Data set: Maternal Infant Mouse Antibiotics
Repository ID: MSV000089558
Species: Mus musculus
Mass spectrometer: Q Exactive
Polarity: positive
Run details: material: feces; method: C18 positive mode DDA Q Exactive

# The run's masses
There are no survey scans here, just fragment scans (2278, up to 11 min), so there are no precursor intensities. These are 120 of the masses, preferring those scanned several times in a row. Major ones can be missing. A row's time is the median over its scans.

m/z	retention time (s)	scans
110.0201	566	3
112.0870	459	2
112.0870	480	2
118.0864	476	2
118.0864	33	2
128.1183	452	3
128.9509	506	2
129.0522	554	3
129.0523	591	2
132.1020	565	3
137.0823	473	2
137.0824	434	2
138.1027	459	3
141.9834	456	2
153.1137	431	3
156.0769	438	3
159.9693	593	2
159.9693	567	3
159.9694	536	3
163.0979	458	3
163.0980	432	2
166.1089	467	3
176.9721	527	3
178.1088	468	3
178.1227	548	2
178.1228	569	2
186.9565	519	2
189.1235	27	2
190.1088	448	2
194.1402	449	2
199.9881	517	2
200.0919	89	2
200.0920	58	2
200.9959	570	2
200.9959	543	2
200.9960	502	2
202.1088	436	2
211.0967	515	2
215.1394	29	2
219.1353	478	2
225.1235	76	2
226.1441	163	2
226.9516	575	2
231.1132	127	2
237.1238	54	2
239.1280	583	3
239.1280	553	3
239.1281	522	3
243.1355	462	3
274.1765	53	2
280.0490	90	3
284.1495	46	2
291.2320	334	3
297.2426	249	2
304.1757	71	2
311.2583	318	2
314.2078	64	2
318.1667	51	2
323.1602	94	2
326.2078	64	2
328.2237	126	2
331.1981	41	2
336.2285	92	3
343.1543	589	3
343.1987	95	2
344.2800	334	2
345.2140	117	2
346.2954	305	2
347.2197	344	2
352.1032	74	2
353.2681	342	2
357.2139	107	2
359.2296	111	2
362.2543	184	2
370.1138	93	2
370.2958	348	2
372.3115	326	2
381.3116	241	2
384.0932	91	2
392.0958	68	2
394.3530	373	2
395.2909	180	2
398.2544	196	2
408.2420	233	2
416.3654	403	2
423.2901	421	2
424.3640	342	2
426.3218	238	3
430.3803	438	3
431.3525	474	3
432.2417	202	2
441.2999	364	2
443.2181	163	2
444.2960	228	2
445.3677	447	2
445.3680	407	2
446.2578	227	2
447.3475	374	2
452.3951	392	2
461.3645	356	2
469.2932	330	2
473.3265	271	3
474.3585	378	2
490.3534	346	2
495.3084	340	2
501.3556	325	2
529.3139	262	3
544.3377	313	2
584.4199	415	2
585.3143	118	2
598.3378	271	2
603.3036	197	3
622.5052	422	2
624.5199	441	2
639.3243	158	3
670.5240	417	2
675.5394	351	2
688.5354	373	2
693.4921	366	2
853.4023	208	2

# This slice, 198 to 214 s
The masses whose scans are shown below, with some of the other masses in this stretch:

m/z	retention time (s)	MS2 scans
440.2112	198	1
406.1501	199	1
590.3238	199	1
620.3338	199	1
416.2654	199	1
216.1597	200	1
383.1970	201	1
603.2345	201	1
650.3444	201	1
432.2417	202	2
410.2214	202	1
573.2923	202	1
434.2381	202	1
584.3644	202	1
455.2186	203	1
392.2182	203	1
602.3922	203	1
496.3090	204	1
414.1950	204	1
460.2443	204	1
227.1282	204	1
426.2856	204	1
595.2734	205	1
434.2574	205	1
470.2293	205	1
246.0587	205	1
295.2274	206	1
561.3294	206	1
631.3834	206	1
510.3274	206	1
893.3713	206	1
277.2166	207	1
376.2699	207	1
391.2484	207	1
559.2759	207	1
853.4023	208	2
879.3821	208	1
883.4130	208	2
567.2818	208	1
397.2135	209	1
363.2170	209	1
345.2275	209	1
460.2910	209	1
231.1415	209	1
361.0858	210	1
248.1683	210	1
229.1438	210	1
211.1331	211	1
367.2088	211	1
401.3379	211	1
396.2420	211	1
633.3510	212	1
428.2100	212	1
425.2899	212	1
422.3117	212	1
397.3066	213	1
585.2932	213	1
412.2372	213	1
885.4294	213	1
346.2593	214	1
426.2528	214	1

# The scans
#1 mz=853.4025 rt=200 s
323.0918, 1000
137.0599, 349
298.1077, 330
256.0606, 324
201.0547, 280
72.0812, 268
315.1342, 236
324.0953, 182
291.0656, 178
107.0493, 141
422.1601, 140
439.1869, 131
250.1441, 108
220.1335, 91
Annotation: Fragments with one fitting formula: 137.0599 C8H9O2+, 107.0493 C7H7O+, 72.0812 C4H10N+.

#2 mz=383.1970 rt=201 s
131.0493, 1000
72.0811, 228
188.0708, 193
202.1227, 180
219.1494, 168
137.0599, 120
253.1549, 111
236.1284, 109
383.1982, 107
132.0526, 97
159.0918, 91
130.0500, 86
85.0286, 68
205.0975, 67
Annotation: C22H27N2O4+; most likely C22H26N2O4 as [M+H]+. No structure assigned. (p = 0.91). Class: Cinnamic acids and derivatives.
Peak formulas, by exact mass: m/z 383.1982 C22H27N2O4+ (precursor); m/z 253.1549 C13H21N2O3+ (loss of C9H6O); m/z 236.1284 C13H18NO3+ (loss of C9H9NO); m/z 219.1494 C13H19N2O+ (loss of C9H8O3); m/z 205.0975 C11H13N2O2+ (loss of C11H14O2); m/z 202.1227 C13H16NO+ (loss of C9H11NO3); m/z 188.0708 C11H10NO2+ (loss of C11H17NO2); m/z 159.0918 C10H11N2+; m/z 137.0599 C8H9O2+; m/z 131.0493 C9H7O+; m/z 130.0500 C5H8NO3+; m/z 85.0286 C4H5O2+; m/z 72.0811 C4H10N+
Candidates for C22H26N2O4 [M+H]+, with the chance of each: 19% O=C(C=Cc1ccccc1)NCCCCNC(=O)CCc1ccc(O)c(O)c1 (in silico); 81% other

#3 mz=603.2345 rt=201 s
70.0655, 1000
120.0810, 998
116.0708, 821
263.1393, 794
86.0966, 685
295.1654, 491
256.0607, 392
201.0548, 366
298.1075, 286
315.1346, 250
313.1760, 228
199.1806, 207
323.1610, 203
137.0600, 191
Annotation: Fragments with one fitting formula: 137.0600 C8H9O2+, 120.0810 C8H10N+, 116.0708 C5H10NO2+, 86.0966 C5H12N+, 70.0655 C4H8N+. Often a marker: 120.0810 (phenylalanine immonium), 86.0966 (leucine or isoleucine immonium), 70.0655 (proline immonium); isomers are possible. Tentative formulas, best first: C33H35N2O9+, score 0.34.

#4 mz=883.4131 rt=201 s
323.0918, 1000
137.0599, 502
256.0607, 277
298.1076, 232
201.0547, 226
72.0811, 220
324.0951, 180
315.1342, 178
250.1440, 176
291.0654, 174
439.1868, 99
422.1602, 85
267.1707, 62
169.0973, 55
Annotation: Fragments with one fitting formula: 169.0973 C8H13N2O2+, 137.0599 C8H9O2+, 72.0811 C4H10N+.

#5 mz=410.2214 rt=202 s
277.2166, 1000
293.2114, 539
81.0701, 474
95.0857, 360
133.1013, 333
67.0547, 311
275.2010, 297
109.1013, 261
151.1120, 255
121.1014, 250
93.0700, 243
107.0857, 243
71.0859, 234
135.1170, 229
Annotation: Ion formula probably C18H36NO7S+. This scan alone may not settle the call. (p = 0.84).
Peak formulas, by exact mass: m/z 151.1120 C10H15O+; m/z 135.1170 C10H15+; m/z 133.1013 C10H13+; m/z 109.1013 C8H13+; m/z 107.0857 C8H11+; m/z 95.0857 C7H11+; m/z 93.0700 C7H9+; m/z 81.0701 C6H9+; m/z 71.0859 C5H11+; m/z 67.0547 C5H7+

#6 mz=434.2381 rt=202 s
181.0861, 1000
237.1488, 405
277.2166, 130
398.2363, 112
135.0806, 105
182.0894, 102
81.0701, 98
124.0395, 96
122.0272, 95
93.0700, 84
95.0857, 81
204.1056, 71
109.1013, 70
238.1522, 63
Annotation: Ion formula probably C20H36NO9+. This scan alone may not settle the call. (p = 0.72).
Peak formulas, by exact mass: m/z 277.2166 C18H29O2+ (loss of C2H7NO7); m/z 237.1488 C14H21O3+ (loss of C6H15NO6); m/z 181.0861 C10H13O3+; m/z 135.0806 C9H11O+; m/z 109.1013 C8H13+; m/z 95.0857 C7H11+; m/z 93.0700 C7H9+; m/z 81.0701 C6H9+

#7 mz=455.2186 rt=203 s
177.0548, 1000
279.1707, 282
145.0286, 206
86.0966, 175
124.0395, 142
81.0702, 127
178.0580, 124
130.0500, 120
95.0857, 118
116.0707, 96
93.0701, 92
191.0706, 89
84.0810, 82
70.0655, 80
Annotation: C25H31N2O6+; most likely C25H30N2O6 as [M+H]+. No structure assigned. (p = 0.95). Class: Cinnamic acids and derivatives.
Peak formulas, by exact mass: m/z 279.1707 C15H23N2O3+ (loss of C10H8O3); m/z 191.0706 C11H11O3+; m/z 177.0548 C10H9O3+; m/z 145.0286 C9H5O2+; m/z 130.0500 C5H8NO3+; m/z 124.0395 C6H6NO2+; m/z 116.0707 C5H10NO2+; m/z 95.0857 C7H11+; m/z 93.0701 C7H9+; m/z 86.0966 C5H12N+; m/z 84.0810 C5H10N+; m/z 81.0702 C6H9+; m/z 70.0655 C4H8N+

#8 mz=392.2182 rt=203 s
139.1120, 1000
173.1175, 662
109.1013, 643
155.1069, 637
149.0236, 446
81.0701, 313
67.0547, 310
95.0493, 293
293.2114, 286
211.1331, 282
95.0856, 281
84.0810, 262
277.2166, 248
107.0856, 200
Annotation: C20H30N3O5+ fits the precursor's mass; [M+H]+ of C20H29N3O5. Structure not assigned.
Peak formulas, by exact mass: m/z 293.2114 C18H29O3+ (loss of C2HN3O2); m/z 277.2166 C18H29O2+ (loss of C2HN3O3); m/z 211.1331 C12H19O3+ (loss of C8H11N3O2); m/z 173.1175 C9H17O3+; m/z 155.1069 C9H15O2+; m/z 149.0236 C8H5O3+; m/z 139.1120 C9H15O+; m/z 109.1013 C8H13+; m/z 107.0856 C8H11+; m/z 95.0856 C7H11+; m/z 95.0493 C6H7O+; m/z 84.0810 C5H10N+; m/z 81.0701 C6H9+; m/z 67.0547 C5H7+

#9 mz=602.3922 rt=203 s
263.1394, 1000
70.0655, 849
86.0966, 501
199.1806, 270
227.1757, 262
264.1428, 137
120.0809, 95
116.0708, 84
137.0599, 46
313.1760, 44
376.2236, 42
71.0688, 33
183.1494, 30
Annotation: C32H52N5O6+; most likely C32H51N5O6 as [M+H]+. No structure assigned. (p = 0.98).
Peak formulas, by exact mass: m/z 376.2236 C20H30N3O4+; m/z 313.1760 C15H25N2O5+; m/z 263.1394 C14H19N2O3+; m/z 227.1757 C12H23N2O2+; m/z 199.1806 C11H23N2O+; m/z 137.0599 C8H9O2+; m/z 120.0809 C8H10N+; m/z 116.0708 C5H10NO2+; m/z 86.0966 C5H12N+; m/z 70.0655 C4H8N+

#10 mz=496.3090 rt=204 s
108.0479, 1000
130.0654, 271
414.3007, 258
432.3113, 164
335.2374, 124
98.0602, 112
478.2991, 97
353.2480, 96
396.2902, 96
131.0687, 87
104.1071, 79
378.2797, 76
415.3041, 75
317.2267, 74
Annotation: Tentatively CC(CCC(=O)NCCS(C)=O)C1CCC2C3C(=O)CC4CC(O)CCC4(C)C3CC(O)C12C (C27H45NO5S, [M+H]+). (p = 0.68). Class: Steroids and steroid derivatives.
Peak formulas, by exact mass: m/z 478.2991 C27H44NO4S+ (loss of H2O); m/z 432.3113 C26H42NO4+ (loss of CH4OS); m/z 414.3007 C26H40NO3+; m/z 396.2902 C26H38NO2+; m/z 378.2797 C26H36NO+; m/z 353.2480 C24H33O2+; m/z 335.2374 C24H31O+; m/z 317.2267 C24H29+; m/z 130.0654 C9H8N+; m/z 108.0479 C3H10NOS+; m/z 104.1071 C5H14NO+; m/z 98.0602 C5H8NO+
Candidates for C27H45NO5S [M+H]+, with the chance of each: 68% CC(CCC(=O)NCCS(C)=O)C1CCC2C3C(=O)CC4CC(O)CCC4(C)C3CC(O)C12C; 32% other

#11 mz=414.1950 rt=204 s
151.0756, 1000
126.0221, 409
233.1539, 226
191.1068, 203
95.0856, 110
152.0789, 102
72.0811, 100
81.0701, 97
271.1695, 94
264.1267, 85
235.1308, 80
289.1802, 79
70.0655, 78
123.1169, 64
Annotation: C20H32NO6S+; most likely C20H31NO6S as [M+H]+. No structure assigned. (p = 0.94). Class: Benzopyrans.
Peak formulas, by exact mass: m/z 289.1802 C18H25O3+ (loss of C2H7NO3S); m/z 271.1695 C18H23O2+; m/z 264.1267 C11H22NO4S+ (loss of C9H10O2); m/z 233.1539 C15H21O2+ (loss of C5H11NO4S); m/z 191.1068 C12H15O2+; m/z 151.0756 C9H11O2+; m/z 126.0221 C2H8NO3S+; m/z 123.1169 C9H15+; m/z 95.0856 C7H11+; m/z 81.0701 C6H9+; m/z 72.0811 C4H10N+; m/z 70.0655 C4H8N+
Candidates for C20H31NO6S [M+H]+, with the chance of each: 21% Cc1c(O)cc2c(c1C)OC(C)(CCCC(C)C(=O)NCCS(=O)(=O)O)CC2 (in silico); 79% other

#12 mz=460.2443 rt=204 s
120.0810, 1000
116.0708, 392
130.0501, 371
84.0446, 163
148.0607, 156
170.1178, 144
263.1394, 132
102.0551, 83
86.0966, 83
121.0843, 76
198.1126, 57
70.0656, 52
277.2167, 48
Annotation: C24H34N3O6+; most likely C24H33N3O6 as [M+H]+. No structure assigned. (p = 0.95).
Peak formulas, by exact mass: m/z 277.2167 C18H29O2+ (loss of C6H5N3O4); m/z 263.1394 C14H19N2O3+ (loss of C10H15NO3); m/z 198.1126 C10H16NO3+; m/z 170.1178 C9H16NO2+; m/z 148.0607 C5H10NO4+; m/z 130.0501 C5H8NO3+; m/z 120.0810 C8H10N+; m/z 116.0708 C5H10NO2+; m/z 102.0551 C4H8NO2+; m/z 86.0966 C5H12N+; m/z 84.0446 C4H6NO+; m/z 70.0656 C4H8N+

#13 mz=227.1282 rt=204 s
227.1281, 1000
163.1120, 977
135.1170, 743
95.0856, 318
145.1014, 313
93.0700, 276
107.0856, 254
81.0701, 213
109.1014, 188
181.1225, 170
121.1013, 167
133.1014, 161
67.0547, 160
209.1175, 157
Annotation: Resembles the [M+H]+ spectrum of Dodecanedioic acid (O=C(O)CCCCCCCCCCC(=O)O, m/z 231.1591); the precursor differs by -H4. So [M+H]+ of C12H18O4. Treat the relationship as a lead only.
Peak formulas, by exact mass: m/z 227.1281 C12H19O4+ (precursor); m/z 209.1175 C12H17O3+ (loss of H2O); m/z 181.1225 C11H17O2+ (loss of CH2O2); m/z 163.1120 C11H15O+ (loss of CH2O2 + H2O); m/z 145.1014 C11H13+; m/z 135.1170 C10H15+ (loss of C2H4O4); m/z 133.1014 C10H13+ (loss of C2H6O4); m/z 109.1014 C8H13+ (loss of C4H6O4); m/z 107.0856 C8H11+ (loss of C4H8O4); m/z 95.0856 C7H11+ (loss of C5H8O4); m/z 93.0700 C7H9+ (loss of C5H10O4); m/z 81.0701 C6H9+ (loss of C6H10O4); m/z 67.0547 C5H7+ (loss of C7H12O4)

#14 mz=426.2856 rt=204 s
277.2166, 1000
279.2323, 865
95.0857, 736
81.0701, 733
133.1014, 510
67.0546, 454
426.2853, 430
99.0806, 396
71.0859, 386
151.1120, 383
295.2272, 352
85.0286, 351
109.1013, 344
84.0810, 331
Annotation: Ion formula probably C23H40NO6+. (p = 0.51).
Peak formulas, by exact mass: m/z 426.2853 C23H40NO6+ (precursor); m/z 295.2272 C18H31O3+ (loss of C5H9NO3); m/z 279.2323 C18H31O2+ (loss of C5H9NO4); m/z 277.2166 C18H29O2+ (loss of C5H11NO4); m/z 151.1120 C10H15O+; m/z 133.1014 C10H13+; m/z 109.1013 C8H13+; m/z 99.0806 C6H11O+; m/z 95.0857 C7H11+; m/z 85.0286 C4H5O2+; m/z 84.0810 C5H10N+; m/z 81.0701 C6H9+; m/z 71.0859 C5H11+; m/z 67.0546 C5H7+

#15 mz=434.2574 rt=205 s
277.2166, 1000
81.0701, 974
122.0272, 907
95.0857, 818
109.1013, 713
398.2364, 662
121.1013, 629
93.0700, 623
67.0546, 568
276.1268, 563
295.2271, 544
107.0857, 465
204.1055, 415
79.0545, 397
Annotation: C21H40NO6S+; most likely C21H39NO6S as [M+H]+. No structure assigned. (p = 0.94).
Peak formulas, by exact mass: m/z 398.2364 C21H36NO4S+ (loss of 2 H2O); m/z 295.2271 C18H31O3+ (loss of C3H9NO3S); m/z 277.2166 C18H29O2+; m/z 276.1268 C12H22NO4S+ (loss of C9H18O2); m/z 204.1055 C9H18NO2S+; m/z 122.0272 C3H8NO2S+; m/z 109.1013 C8H13+; m/z 107.0857 C8H11+; m/z 95.0857 C7H11+; m/z 93.0700 C7H9+; m/z 81.0701 C6H9+; m/z 79.0545 C6H7+; m/z 67.0546 C5H7+

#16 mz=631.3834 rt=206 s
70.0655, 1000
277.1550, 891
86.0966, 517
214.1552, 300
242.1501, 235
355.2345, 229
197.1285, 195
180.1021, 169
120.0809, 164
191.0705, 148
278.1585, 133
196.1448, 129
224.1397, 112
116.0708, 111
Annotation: Fragments with one fitting formula: 120.0809 C8H10N+, 116.0708 C5H10NO2+, 86.0966 C5H12N+, 70.0655 C4H8N+. Often a marker: 120.0809 (phenylalanine immonium), 86.0966 (leucine or isoleucine immonium), 70.0655 (proline immonium); isomers are possible.

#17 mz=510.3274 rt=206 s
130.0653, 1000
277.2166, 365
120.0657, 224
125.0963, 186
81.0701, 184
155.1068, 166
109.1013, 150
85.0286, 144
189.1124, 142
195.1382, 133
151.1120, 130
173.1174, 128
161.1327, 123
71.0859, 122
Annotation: Ion formula C24H48NO10+; adduct and structure open. (p = 0.90).
Peak formulas, by exact mass: m/z 277.2166 C18H29O2+; m/z 195.1382 C12H19O2+; m/z 189.1124 C9H17O4+; m/z 173.1174 C9H17O3+; m/z 161.1327 C12H17+; m/z 155.1068 C9H15O2+; m/z 151.1120 C10H15O+; m/z 125.0963 C8H13O+; m/z 109.1013 C8H13+; m/z 85.0286 C4H5O2+; m/z 81.0701 C6H9+; m/z 71.0859 C5H11+

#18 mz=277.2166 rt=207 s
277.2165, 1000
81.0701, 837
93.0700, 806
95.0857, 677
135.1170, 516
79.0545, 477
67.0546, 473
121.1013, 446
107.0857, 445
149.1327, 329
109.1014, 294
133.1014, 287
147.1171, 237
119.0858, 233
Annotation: Ion formula C18H29O2+; adduct and structure open. (p = 1.00).
Peak formulas, by exact mass: m/z 277.2165 C18H29O2+ (precursor); m/z 149.1327 C11H17+ (loss of C7H12O2); m/z 147.1171 C11H15+ (loss of C7H14O2); m/z 135.1170 C10H15+ (loss of C8H14O2); m/z 133.1014 C10H13+ (loss of C8H16O2); m/z 119.0858 C9H11+ (loss of C9H18O2); m/z 109.1014 C8H13+ (loss of C10H16O2); m/z 107.0857 C8H11+ (loss of C10H18O2); m/z 95.0857 C7H11+ (loss of C11H18O2); m/z 93.0700 C7H9+ (loss of C11H20O2); m/z 81.0701 C6H9+ (loss of C12H20O2); m/z 79.0545 C6H7+ (loss of C12H22O2); m/z 67.0546 C5H7+

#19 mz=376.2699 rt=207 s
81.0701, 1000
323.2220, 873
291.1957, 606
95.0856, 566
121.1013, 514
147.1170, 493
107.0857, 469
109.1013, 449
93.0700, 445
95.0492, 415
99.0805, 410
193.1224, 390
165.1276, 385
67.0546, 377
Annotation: C19H38NO6+; most likely C19H34O6 as [M+NH4]+. No structure assigned. (p = 0.98).
Peak formulas, by exact mass: m/z 323.2220 C19H31O4+ (loss of 2 H2O + NH3); m/z 291.1957 C18H27O3+; m/z 193.1224 C12H17O2+; m/z 165.1276 C11H17O+; m/z 147.1170 C11H15+; m/z 109.1013 C8H13+; m/z 107.0857 C8H11+; m/z 99.0805 C6H11O+; m/z 95.0856 C7H11+; m/z 95.0492 C6H7O+; m/z 93.0700 C7H9+; m/z 81.0701 C6H9+; m/z 67.0546 C5H7+

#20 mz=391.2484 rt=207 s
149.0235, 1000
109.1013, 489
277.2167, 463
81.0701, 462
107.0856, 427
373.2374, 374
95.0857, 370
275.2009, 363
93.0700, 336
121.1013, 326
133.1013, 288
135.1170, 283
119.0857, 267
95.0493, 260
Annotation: Ion formula C23H35O5+; adduct and structure open. (p = 1.00).
Peak formulas, by exact mass: m/z 373.2374 C23H33O4+ (loss of H2O); m/z 277.2167 C18H29O2+ (loss of C5H6O3); m/z 275.2009 C18H27O2+ (loss of C5H8O3); m/z 149.0235 C8H5O3+; m/z 135.1170 C10H15+; m/z 133.1013 C10H13+; m/z 119.0857 C9H11+; m/z 109.1013 C8H13+; m/z 107.0856 C8H11+; m/z 95.0857 C7H11+; m/z 95.0493 C6H7O+; m/z 93.0700 C7H9+; m/z 81.0701 C6H9+

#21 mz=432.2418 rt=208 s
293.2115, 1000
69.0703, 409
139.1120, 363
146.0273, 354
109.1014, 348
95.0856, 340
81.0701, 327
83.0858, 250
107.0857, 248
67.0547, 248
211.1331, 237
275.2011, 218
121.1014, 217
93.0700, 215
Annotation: Ion formula probably C21H38NO6S+. This scan alone may not settle the call. (p = 0.72).
Peak formulas, by exact mass: m/z 293.2115 C18H29O3+ (loss of C3H9NO3S); m/z 275.2011 C18H27O2+; m/z 211.1331 C12H19O3+; m/z 146.0273 C5H8NO2S+; m/z 139.1120 C9H15O+; m/z 109.1014 C8H13+; m/z 107.0857 C8H11+; m/z 95.0856 C7H11+; m/z 93.0700 C7H9+; m/z 83.0858 C6H11+; m/z 81.0701 C6H9+; m/z 69.0703 C5H9+; m/z 67.0547 C5H7+

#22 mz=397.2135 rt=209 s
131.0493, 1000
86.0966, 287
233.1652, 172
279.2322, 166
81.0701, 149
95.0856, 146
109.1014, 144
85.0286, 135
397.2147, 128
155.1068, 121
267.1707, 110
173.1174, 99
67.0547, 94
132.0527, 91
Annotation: C23H29N2O4+; most likely C23H28N2O4 as [M+H]+. No structure assigned. This scan alone may not settle the call. (p = 0.74).
Peak formulas, by exact mass: m/z 397.2147 C23H29N2O4+ (precursor); m/z 267.1707 C14H23N2O3+ (loss of C9H6O); m/z 233.1652 C14H21N2O+ (loss of C9H8O3); m/z 173.1174 C9H17O3+; m/z 155.1068 C9H15O2+; m/z 131.0493 C9H7O+; m/z 109.1014 C8H13+; m/z 95.0856 C7H11+; m/z 86.0966 C5H12N+; m/z 85.0286 C4H5O2+; m/z 81.0701 C6H9+; m/z 67.0547 C5H7+
Candidates for C23H28N2O4 [M+H]+, with the chance of each: 13% COc1cc(CCC(=O)NCCCCNC(=O)C=Cc2ccccc2)ccc1O (in silico); 87% other

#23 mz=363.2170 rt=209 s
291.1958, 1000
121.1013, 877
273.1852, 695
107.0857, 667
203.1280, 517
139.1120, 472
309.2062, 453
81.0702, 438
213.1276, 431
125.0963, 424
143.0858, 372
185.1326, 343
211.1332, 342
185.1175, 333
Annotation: Fragments with one fitting formula: 143.0858 C11H11+, 139.1120 C9H15O+, 125.0963 C8H13O+, 107.0857 C8H11+, 81.0702 C6H9+.

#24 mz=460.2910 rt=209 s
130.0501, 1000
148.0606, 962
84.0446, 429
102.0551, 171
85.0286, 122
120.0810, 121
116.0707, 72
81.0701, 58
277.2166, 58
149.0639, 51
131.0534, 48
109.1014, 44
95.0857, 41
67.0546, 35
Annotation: C23H42NO8+; most likely C23H41NO8 as [M+H]+. No structure assigned. (p = 0.93). Class: Carboxylic acids and derivatives.
Peak formulas, by exact mass: m/z 277.2166 C18H29O2+ (loss of C5H13NO6); m/z 148.0606 C5H10NO4+; m/z 130.0501 C5H8NO3+; m/z 120.0810 C8H10N+; m/z 116.0707 C5H10NO2+; m/z 109.1014 C8H13+; m/z 102.0551 C4H8NO2+; m/z 95.0857 C7H11+; m/z 85.0286 C4H5O2+; m/z 84.0446 C4H6NO+; m/z 81.0701 C6H9+

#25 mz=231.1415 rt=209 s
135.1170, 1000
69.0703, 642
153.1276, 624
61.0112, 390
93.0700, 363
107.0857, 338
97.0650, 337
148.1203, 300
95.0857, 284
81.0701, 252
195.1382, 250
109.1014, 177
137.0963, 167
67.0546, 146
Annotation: Ion formula C12H23O2S+; adduct and structure open. (p = 0.99).
Peak formulas, by exact mass: m/z 195.1382 C12H19O2+; m/z 153.1276 C10H17O+ (loss of C2H6OS); m/z 137.0963 C9H13O+; m/z 135.1170 C10H15+; m/z 109.1014 C8H13+ (loss of C4H10O2S); m/z 107.0857 C8H11+; m/z 97.0650 C6H9O+ (loss of C6H14OS); m/z 95.0857 C7H11+ (loss of C5H12O2S); m/z 93.0700 C7H9+; m/z 81.0701 C6H9+ (loss of C6H14O2S); m/z 69.0703 C5H9+ (loss of C7H14O2S); m/z 67.0546 C5H7+ (loss of C7H16O2S); m/z 61.0112 C2H5S+ (loss of C10H18O2)

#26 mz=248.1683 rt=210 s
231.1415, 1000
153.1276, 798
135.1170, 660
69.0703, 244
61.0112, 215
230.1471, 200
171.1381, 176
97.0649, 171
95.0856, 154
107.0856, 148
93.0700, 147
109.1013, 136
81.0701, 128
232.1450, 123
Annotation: Ion formula C12H26NO2S+; adduct and structure open. (p = 0.98).
Peak formulas, by exact mass: m/z 231.1415 C12H23O2S+ (loss of NH3); m/z 171.1381 C10H19O2+ (loss of C2H7NS); m/z 153.1276 C10H17O+; m/z 135.1170 C10H15+; m/z 109.1013 C8H13+; m/z 107.0856 C8H11+; m/z 97.0649 C6H9O+; m/z 95.0856 C7H11+; m/z 93.0700 C7H9+; m/z 81.0701 C6H9+; m/z 69.0703 C5H9+ (loss of C7H17NO2S); m/z 61.0112 C2H5S+ (loss of C10H21NO2)

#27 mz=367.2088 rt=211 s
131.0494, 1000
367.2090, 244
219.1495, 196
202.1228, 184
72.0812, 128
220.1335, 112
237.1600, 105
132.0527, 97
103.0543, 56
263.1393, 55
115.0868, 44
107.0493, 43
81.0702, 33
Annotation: Ion formula probably C18H32NaO6+. (p = 0.50).
Peak formulas, by exact mass: m/z 367.2090 C18H32NaO6+ (precursor); m/z 131.0494 C9H7O+; m/z 107.0493 C7H7O+; m/z 103.0543 C8H7+

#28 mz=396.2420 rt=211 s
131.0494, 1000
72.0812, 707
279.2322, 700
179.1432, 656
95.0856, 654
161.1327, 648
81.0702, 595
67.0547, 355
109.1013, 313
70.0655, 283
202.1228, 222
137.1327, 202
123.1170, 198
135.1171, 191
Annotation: Ion formula C18H38NO6S+; adduct and structure open. (p = 0.92).
Peak formulas, by exact mass: m/z 202.1228 C13H16NO+; m/z 179.1432 C12H19O+; m/z 161.1327 C12H17+; m/z 137.1327 C10H17+; m/z 135.1171 C10H15+; m/z 131.0494 C9H7O+; m/z 123.1170 C9H15+; m/z 109.1013 C8H13+; m/z 95.0856 C7H11+; m/z 81.0702 C6H9+; m/z 67.0547 C5H7+

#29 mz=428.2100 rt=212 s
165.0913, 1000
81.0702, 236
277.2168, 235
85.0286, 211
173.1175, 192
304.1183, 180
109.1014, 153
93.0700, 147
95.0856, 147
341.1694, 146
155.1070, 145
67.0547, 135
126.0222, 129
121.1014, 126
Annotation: C21H34NO6S+; most likely C21H33NO6S as [M+H]+. No structure assigned. This scan alone may not settle the call. (p = 0.86).
Peak formulas, by exact mass: m/z 277.2168 C18H29O2+ (loss of C3H5NO4S); m/z 173.1175 C9H17O3+; m/z 165.0913 C10H13O2+; m/z 155.1070 C9H15O2+; m/z 126.0222 C2H8NO3S+; m/z 109.1014 C8H13+; m/z 95.0856 C7H11+; m/z 93.0700 C7H9+; m/z 85.0286 C4H5O2+; m/z 81.0702 C6H9+; m/z 67.0547 C5H7+
Candidates for C21H33NO6S [M+H]+, with the chance of each: 18% Cc1c(C)c2c(c(C)c1O)CCC(C)(CCCC(C)C(=O)NCCS(=O)(=O)O)O2 (in silico); 82% other

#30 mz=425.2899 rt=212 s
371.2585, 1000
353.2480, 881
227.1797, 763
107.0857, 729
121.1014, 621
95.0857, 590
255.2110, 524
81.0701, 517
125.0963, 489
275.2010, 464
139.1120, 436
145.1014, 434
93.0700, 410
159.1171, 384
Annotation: Ion formula probably C24H41O6+. (p = 0.87).
Peak formulas, by exact mass: m/z 371.2585 C24H35O3+ (loss of 3 H2O); m/z 353.2480 C24H33O2+; m/z 275.2010 C18H27O2+ (loss of C6H14O4); m/z 227.1797 C17H23+; m/z 159.1171 C12H15+; m/z 145.1014 C11H13+; m/z 139.1120 C9H15O+; m/z 125.0963 C8H13O+; m/z 107.0857 C8H11+; m/z 95.0857 C7H11+; m/z 93.0700 C7H9+; m/z 81.0701 C6H9+

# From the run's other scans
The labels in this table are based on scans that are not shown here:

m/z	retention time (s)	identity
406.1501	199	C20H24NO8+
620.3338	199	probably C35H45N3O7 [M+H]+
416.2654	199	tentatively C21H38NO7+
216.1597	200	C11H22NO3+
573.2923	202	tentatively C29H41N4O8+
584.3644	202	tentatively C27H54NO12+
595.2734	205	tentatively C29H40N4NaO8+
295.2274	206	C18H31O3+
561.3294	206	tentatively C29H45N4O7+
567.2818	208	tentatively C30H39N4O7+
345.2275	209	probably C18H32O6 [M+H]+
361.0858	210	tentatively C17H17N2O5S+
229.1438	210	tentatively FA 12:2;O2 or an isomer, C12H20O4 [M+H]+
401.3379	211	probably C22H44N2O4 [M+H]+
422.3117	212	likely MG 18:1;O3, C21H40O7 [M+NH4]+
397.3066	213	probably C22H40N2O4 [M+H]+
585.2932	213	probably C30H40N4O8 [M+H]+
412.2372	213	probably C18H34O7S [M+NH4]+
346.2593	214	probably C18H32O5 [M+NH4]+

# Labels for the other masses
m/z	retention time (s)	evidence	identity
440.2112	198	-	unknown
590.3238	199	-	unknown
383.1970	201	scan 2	probably C22H26N2O4 [M+H]+
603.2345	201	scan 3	unknown
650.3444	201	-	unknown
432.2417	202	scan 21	tentatively C21H38NO6S+
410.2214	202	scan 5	tentatively C18H36NO7S+
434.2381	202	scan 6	tentatively C20H36NO9+
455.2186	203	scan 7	probably C25H30N2O6 [M+H]+
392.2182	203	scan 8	probably C20H29N3O5 [M+H]+
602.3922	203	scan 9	probably C32H51N5O6 [M+H]+
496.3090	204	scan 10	tentatively CC(CCC(=O)NCCS(C)=O)C1CCC2C3C(=O)CC4CC(O)CCC4(C)C3CC(O)C12C, C27H45NO5S [M+H]+
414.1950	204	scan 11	probably C20H31NO6S [M+H]+
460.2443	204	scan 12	probably C24H33N3O6 [M+H]+
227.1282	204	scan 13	probably C12H18O4 [M+H]+
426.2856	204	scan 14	tentatively C23H40NO6+
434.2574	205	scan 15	probably C21H39NO6S [M+H]+
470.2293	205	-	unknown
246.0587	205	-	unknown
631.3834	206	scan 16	unknown
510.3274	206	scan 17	C24H48NO10+
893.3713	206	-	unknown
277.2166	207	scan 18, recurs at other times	C18H29O2+ (perhaps background, or a peak's tail)
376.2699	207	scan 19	probably C19H34O6 [M+NH4]+
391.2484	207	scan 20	C23H35O5+
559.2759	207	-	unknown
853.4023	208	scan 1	unknown
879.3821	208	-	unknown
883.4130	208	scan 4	unknown
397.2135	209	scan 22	probably C23H28N2O4 [M+H]+
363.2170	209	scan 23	unknown
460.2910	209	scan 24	probably C23H41NO8 [M+H]+
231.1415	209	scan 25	C12H23O2S+
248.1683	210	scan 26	C12H26NO2S+
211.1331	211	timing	probably [M+H-H2O]+ of the molecule that gives 229.1438 (tentatively FA 12:2;O2 or an isomer)
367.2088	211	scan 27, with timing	probably [M+Na]+ of the molecule that gives 345.2275 (C18H32O6)
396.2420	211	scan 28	C18H38NO6S+
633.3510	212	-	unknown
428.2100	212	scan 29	probably C21H33NO6S [M+H]+
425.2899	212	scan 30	tentatively C24H41O6+
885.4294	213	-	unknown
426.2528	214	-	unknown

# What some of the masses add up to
- At 209 s, 2 masses probably come from one molecule, C18H32O6: 345.2275 [M+H]+ and 367.2088 [M+Na]+.
- At 210 s, 2 masses probably come from one molecule, tentatively FA 12:2;O2 or an isomer (C12H20O4): 229.1438 [M+H]+ and 211.1331 [M+H-H2O]+.